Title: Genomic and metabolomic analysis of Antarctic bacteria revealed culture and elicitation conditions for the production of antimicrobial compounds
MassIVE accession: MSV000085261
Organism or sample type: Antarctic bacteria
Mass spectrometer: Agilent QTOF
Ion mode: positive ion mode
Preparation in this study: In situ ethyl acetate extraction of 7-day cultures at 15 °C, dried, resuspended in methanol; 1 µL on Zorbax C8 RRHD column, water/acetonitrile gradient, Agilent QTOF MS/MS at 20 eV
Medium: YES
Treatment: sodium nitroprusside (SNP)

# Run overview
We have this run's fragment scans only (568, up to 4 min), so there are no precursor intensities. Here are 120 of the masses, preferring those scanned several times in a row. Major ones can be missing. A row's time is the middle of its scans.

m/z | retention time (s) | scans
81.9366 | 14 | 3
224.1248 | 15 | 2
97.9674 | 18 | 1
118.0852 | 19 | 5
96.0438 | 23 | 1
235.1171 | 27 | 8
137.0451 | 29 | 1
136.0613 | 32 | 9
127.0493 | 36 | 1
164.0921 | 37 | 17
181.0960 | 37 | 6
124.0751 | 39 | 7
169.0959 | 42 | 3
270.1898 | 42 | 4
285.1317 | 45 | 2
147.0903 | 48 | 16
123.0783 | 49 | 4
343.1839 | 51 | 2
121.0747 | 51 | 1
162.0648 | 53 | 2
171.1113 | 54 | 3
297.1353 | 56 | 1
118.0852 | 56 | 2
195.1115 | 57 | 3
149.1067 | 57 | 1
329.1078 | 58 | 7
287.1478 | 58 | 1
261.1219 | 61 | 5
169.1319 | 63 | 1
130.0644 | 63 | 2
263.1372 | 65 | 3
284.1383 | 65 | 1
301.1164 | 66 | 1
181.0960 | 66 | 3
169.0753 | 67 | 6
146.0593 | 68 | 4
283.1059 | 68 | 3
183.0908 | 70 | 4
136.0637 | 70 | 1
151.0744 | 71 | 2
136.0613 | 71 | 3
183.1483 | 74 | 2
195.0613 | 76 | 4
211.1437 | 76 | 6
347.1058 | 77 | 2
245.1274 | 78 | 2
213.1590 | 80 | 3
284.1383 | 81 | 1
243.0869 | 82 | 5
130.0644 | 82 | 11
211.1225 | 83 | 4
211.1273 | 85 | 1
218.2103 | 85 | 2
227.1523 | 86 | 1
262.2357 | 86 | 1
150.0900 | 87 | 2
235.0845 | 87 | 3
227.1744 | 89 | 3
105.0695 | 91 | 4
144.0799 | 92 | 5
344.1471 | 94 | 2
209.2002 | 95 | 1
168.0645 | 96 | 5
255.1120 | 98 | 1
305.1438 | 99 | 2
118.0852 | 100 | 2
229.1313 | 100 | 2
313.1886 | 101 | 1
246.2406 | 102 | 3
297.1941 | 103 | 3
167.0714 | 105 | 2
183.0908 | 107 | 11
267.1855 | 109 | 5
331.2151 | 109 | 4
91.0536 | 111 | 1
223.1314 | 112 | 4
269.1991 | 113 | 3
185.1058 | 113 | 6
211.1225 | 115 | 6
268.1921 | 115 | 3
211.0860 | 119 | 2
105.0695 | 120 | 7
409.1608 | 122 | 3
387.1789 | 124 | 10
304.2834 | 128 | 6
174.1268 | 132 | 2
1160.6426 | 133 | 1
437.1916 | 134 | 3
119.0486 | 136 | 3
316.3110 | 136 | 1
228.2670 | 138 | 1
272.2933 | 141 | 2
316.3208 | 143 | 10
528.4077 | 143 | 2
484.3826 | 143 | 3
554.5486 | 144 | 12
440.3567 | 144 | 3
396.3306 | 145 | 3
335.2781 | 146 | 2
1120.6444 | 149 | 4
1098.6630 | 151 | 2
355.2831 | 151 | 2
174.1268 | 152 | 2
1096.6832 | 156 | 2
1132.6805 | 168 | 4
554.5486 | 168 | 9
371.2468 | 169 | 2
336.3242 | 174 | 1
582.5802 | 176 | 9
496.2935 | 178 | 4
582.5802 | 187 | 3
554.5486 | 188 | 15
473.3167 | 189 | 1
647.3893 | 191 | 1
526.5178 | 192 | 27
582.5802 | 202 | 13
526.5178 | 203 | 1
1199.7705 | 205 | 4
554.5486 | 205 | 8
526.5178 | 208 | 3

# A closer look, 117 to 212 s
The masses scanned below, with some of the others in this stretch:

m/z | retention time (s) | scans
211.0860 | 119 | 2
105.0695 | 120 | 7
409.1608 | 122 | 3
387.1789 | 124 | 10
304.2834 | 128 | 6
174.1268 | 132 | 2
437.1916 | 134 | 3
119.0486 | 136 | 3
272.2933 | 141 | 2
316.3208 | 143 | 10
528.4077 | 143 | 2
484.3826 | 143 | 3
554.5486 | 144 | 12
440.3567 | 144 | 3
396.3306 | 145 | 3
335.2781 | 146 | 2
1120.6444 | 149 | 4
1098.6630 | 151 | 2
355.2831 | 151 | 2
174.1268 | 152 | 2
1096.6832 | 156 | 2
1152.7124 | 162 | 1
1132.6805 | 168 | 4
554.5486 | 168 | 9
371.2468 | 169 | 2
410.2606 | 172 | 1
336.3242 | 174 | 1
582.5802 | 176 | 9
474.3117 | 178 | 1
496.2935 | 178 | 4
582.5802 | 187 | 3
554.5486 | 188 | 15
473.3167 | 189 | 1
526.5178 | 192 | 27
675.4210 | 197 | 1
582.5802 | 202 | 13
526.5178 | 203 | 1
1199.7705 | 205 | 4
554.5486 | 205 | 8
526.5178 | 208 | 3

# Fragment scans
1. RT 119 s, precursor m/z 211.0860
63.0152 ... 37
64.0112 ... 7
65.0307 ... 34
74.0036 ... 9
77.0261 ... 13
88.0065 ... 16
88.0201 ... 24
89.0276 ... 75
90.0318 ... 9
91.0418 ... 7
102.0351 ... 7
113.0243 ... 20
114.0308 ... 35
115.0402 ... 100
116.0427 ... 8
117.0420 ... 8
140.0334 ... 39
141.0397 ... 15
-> Best ion formula, uncertain: C13H11N2O+. A better scan would help confirm this. Much of the strong signal is not assigned to this ion.

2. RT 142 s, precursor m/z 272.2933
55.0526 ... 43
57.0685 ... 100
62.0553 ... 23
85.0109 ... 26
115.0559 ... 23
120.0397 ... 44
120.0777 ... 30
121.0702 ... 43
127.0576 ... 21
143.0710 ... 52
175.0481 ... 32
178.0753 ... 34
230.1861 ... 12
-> Best ion formula, uncertain: C17H38NO+. A better scan would help confirm this. Much of the strong signal is not assigned to this ion.

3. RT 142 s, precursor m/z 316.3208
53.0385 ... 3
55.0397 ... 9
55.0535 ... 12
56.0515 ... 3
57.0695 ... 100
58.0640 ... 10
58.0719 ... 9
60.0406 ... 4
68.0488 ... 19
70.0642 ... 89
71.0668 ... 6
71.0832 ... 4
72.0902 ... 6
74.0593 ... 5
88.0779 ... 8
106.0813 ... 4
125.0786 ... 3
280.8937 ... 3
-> [M+H]+ of C19H41NO2; a weak lead is 2-[2-hydroxyethyl(pentadecyl)amino]ethanol, CCCCCCCCCCCCCCCN(CCO)CCO or something close to it. Confidence 0.55. Likely class: Organonitrogen compounds.
Fragment ions:
74.0593 = C3H8NO+
70.0642 = C4H8N+
68.0488 = C4H6N+
58.0640 = C3H8N+
57.0695 = C4H9+
55.0535 = C4H7+

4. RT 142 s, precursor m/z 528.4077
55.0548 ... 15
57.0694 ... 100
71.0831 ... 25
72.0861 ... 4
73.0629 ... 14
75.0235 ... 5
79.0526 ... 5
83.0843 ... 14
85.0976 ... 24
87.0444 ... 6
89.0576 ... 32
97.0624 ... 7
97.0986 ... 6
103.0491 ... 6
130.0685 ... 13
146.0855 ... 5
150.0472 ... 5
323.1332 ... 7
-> [M+NH4]+ of C26H54O9; a weak lead is CCCCCCCCCCOCCOCCOCCOCCOCCOCCOCCOCCO or something close to it. A better scan would help confirm this. Confidence 0.62.
Fragment ions:
87.0444 = C4H7O2+
83.0843 = C6H11+
79.0526 = C6H7+
57.0694 = C4H9+
55.0548 = C4H7+

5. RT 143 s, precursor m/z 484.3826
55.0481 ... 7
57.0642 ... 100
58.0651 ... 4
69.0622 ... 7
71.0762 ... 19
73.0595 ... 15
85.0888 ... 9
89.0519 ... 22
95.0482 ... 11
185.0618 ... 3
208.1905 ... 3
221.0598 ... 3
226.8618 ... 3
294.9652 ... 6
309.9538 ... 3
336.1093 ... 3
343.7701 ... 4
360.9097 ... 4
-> The ion is C24H54NO8+. A better scan would help confirm this. Much of the strong signal is not assigned to this ion.

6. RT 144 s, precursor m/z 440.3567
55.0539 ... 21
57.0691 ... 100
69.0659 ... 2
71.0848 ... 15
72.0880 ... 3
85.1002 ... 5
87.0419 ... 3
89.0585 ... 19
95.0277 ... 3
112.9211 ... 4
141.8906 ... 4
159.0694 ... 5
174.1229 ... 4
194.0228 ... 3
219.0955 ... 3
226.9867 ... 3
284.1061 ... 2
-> Ion C22H50NO7+, likely [M+NH4]+ of C22H46O7; structure open. Confidence 0.83. Likely class: Organooxygen compounds.
Candidates for C22H46O7 [M+NH4]+, with the chance of each:
CCCCCCCCCCOCCOCCOCCOCCOCCOCCO (50%)
not listed (50%)
Fragment ions:
89.0585 = C4H9O2+
85.1002 = C6H13+
71.0848 = C5H11+
57.0691 = C4H9+
55.0539 = C4H7+

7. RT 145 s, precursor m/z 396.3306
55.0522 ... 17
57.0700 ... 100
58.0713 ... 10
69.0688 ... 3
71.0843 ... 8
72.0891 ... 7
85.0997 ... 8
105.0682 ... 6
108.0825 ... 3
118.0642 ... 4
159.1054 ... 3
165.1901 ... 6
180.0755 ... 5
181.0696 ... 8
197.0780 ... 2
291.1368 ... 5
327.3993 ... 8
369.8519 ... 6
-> Ion C20H46NO6+, likely [M+NH4]+ of C20H42O6; structure open. Confidence 0.71. Likely class: Organooxygen compounds. A better scan would help confirm this.
Fragment ions:
181.0696 = C6H13O6+
105.0682 = C8H9+
85.0997 = C6H13+
71.0843 = C5H11+
57.0700 = C4H9+

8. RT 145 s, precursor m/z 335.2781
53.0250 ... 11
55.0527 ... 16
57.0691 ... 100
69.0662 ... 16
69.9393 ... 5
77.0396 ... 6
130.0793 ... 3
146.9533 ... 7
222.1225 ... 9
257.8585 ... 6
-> Ion C18H39O5+, likely [M+H]+ of C18H38O5; structure open. Confidence 0.92. Likely class: Organooxygen compounds. A better scan would help confirm this.
Candidates for C18H38O5 [M+H]+, with the chance of each:
2-[2-[2-(2-decoxyethoxy)ethoxy]ethoxy]ethanol, CCCCCCCCCCOCCOCCOCCOCCO (42%)
2-[2-[2-[2-(3-methylnonoxy)ethoxy]ethoxy]ethoxy]ethanol, CCCCCCC(C)CCOCCOCCOCCOCCO (5%)
not listed (53%)
Fragment ions:
77.0396 = C6H5+
57.0691 = C4H9+
55.0527 = C4H7+

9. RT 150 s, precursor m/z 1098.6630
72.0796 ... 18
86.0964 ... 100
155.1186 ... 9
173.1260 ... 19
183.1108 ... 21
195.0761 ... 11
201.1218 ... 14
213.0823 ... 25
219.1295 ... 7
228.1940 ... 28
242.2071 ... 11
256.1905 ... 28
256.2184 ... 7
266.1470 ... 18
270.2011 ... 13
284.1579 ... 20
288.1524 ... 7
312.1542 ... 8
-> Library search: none. No formula scored well. By mass alone: 155.1186 C8H15N2O+, 86.0964 C5H12N+, 72.0796 C4H10N+. Often a marker: 86.0964 (leucine or isoleucine immonium); isomers are possible.

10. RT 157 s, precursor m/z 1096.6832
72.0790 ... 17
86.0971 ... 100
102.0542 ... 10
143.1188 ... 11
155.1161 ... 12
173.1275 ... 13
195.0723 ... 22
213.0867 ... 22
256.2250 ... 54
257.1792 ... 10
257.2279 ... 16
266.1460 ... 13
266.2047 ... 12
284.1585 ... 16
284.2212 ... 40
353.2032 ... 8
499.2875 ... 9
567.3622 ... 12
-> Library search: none. No formula scored well. By mass alone: 143.1188 C7H15N2O+, 102.0542 C4H8NO2+, 86.0971 C5H12N+, 72.0790 C4H10N+. Often a marker: 86.0971 (leucine or isoleucine immonium); isomers are possible.

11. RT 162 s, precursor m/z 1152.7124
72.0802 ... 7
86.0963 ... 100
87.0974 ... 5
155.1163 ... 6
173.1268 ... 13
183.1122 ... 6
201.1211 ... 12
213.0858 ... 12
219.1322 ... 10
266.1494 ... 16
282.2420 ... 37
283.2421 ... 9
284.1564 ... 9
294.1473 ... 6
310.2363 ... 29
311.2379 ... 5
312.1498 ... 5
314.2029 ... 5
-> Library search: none. No formula scored well. By mass alone: 86.0963 C5H12N+, 72.0802 C4H10N+. Often a marker: 86.0963 (leucine or isoleucine immonium); isomers are possible.

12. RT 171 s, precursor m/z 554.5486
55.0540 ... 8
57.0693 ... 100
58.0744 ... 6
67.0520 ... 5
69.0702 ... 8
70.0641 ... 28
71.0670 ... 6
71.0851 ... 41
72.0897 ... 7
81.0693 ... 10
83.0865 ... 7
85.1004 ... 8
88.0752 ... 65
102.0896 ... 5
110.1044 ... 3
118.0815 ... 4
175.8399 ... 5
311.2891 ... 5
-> Best ion formula, uncertain: C35H72NO3+. Confidence 0.88.
Fragment ions:
85.1004 = C6H13+
83.0865 = C6H11+
81.0693 = C6H9+
71.0851 = C5H11+
69.0702 = C5H9+
57.0693 = C4H9+
55.0540 = C4H7+

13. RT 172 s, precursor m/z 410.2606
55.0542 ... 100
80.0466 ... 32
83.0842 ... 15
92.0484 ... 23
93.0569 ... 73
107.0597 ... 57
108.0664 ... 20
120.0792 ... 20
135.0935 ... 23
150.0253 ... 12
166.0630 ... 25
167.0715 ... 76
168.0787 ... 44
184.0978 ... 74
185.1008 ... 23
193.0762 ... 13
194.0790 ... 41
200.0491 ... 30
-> Best ion formula, uncertain: C25H36N3S+. Confidence 0.78.
Fragment ions:
193.0762 = C13H9N2+
168.0787 = C12H10N+
166.0630 = C12H8N+
135.0935 = C5H15N2S+
120.0792 = C8H10N+
107.0597 = C6H7N2+
92.0484 = C6H6N+
83.0842 = C6H11+
55.0542 = C4H7+

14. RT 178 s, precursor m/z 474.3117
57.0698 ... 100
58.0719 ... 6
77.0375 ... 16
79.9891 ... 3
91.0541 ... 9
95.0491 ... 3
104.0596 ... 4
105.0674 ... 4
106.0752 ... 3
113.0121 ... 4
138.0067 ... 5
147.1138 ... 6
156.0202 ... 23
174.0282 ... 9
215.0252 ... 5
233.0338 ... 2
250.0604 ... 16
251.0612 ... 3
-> Best ion formula, uncertain: C28H45NO3P+. Confidence 0.79. Likely class: Benzene and substituted derivatives.
Candidates for C28H44NO3P [M+H]+, with the chance of each:
CC(C)(C)c1ccc(OP(N)(=O)Oc2ccc(C(C)(C)C)cc2C(C)(C)C)c(C(C)(C)C)c1 (in silico) (15%)
not listed (85%)
Fragment ions:
250.0604 = C12H13NO3P+
91.0541 = C7H7+
77.0375 = C6H5+
57.0698 = C4H9+

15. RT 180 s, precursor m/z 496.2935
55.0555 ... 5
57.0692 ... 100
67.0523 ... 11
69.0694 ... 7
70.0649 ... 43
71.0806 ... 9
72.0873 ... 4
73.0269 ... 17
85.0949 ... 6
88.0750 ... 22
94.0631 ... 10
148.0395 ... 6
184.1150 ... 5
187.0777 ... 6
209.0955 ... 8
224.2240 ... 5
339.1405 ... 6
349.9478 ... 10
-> Best ion formula, uncertain: C28H44NNaO3P+. Another ion of the same compound would help confirm this. Confidence 0.78.
Fragment ions:
94.0631 = C4H9NNa+
70.0649 = C4H8N+
69.0694 = C5H9+
57.0692 = C4H9+
55.0555 = C4H7+

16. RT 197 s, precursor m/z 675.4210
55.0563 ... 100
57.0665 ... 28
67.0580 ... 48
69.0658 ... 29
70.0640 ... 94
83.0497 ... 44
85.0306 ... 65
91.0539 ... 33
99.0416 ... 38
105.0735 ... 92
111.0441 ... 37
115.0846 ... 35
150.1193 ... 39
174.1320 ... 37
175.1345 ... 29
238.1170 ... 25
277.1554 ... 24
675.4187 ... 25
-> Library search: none. No formula scored well. By mass alone: 115.0846 C5H11N2O+, 70.0640 C4H8N+. Often a marker: 70.0640 (proline immonium); isomers are possible.

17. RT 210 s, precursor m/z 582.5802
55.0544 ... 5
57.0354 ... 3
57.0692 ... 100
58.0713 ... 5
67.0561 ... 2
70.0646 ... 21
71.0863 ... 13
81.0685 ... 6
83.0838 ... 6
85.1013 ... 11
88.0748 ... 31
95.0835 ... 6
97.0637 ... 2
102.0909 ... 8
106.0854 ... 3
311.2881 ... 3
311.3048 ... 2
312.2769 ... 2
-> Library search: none. Ranked ion formulas (unconfirmed): C37H76NO3+ 0.81. Top candidate: [M+H]+ of C37H75NO3. Assuming C37H76NO3+: assigned ions: 102.0909 C5H12NO+, 88.0748 C4H10NO+, 85.1013 C6H13+, 83.0838 C6H11+, 81.0685 C6H9+, 71.0863 C5H11+, 70.0646 C4H8N+, 57.0692 C4H9+, 55.0544 C4H7+.

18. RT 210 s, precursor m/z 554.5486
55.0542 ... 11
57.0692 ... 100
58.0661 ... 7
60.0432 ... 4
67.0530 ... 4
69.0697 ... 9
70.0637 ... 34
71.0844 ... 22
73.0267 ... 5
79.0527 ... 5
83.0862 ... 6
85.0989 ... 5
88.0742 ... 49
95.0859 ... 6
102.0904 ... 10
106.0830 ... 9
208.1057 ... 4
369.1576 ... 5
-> Best ion formula, uncertain: C35H72NO3+. Confidence 0.88.
Fragment ions:
95.0859 = C7H11+
83.0862 = C6H11+
79.0527 = C6H7+
73.0267 = C3H5O2+
71.0844 = C5H11+
69.0697 = C5H9+
67.0530 = C5H7+
57.0692 = C4H9+
55.0542 = C4H7+

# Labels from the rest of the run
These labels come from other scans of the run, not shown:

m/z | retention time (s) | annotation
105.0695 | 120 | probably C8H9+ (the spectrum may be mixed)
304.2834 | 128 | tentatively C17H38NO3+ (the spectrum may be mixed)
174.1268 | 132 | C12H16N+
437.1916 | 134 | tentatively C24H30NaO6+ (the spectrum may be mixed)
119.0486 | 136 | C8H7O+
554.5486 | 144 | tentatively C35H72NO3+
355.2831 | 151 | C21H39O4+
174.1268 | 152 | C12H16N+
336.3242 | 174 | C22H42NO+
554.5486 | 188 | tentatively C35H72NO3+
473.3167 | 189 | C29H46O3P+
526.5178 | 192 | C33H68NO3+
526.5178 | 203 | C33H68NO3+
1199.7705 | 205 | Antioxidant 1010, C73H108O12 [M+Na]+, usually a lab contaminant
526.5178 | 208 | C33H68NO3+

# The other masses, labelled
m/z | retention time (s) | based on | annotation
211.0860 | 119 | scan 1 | tentatively C13H11N2O+ (the spectrum may be mixed)
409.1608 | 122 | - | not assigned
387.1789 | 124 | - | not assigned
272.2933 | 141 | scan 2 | tentatively C17H38NO+ (the spectrum may be mixed)
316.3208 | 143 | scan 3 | tentatively 2-[2-hydroxyethyl(pentadecyl)amino]ethanol or an isomer, C19H41NO2 [M+H]+, usually a lab contaminant
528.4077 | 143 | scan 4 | tentatively CCCCCCCCCCOCCOCCOCCOCCOCCOCCOCCOCCO or an isomer, C26H54O9 [M+NH4]+, usually a lab contaminant
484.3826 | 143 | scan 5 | probably C24H54NO8+ (the spectrum may be mixed)
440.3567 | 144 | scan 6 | probably C22H46O7 [M+NH4]+
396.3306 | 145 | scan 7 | probably C20H42O6 [M+NH4]+
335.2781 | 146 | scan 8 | probably C18H38O5 [M+H]+
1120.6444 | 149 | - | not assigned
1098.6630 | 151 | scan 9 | not assigned
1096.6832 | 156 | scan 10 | not assigned
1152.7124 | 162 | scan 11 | not assigned
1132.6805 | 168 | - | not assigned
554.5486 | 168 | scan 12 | tentatively C35H72NO3+
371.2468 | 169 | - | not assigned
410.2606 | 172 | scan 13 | tentatively C25H36N3S+
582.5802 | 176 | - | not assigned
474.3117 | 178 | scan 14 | tentatively C28H45NO3P+
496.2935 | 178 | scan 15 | tentatively C28H44NNaO3P+
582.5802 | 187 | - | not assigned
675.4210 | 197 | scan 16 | not assigned
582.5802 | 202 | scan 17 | not assigned
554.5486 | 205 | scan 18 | tentatively C35H72NO3+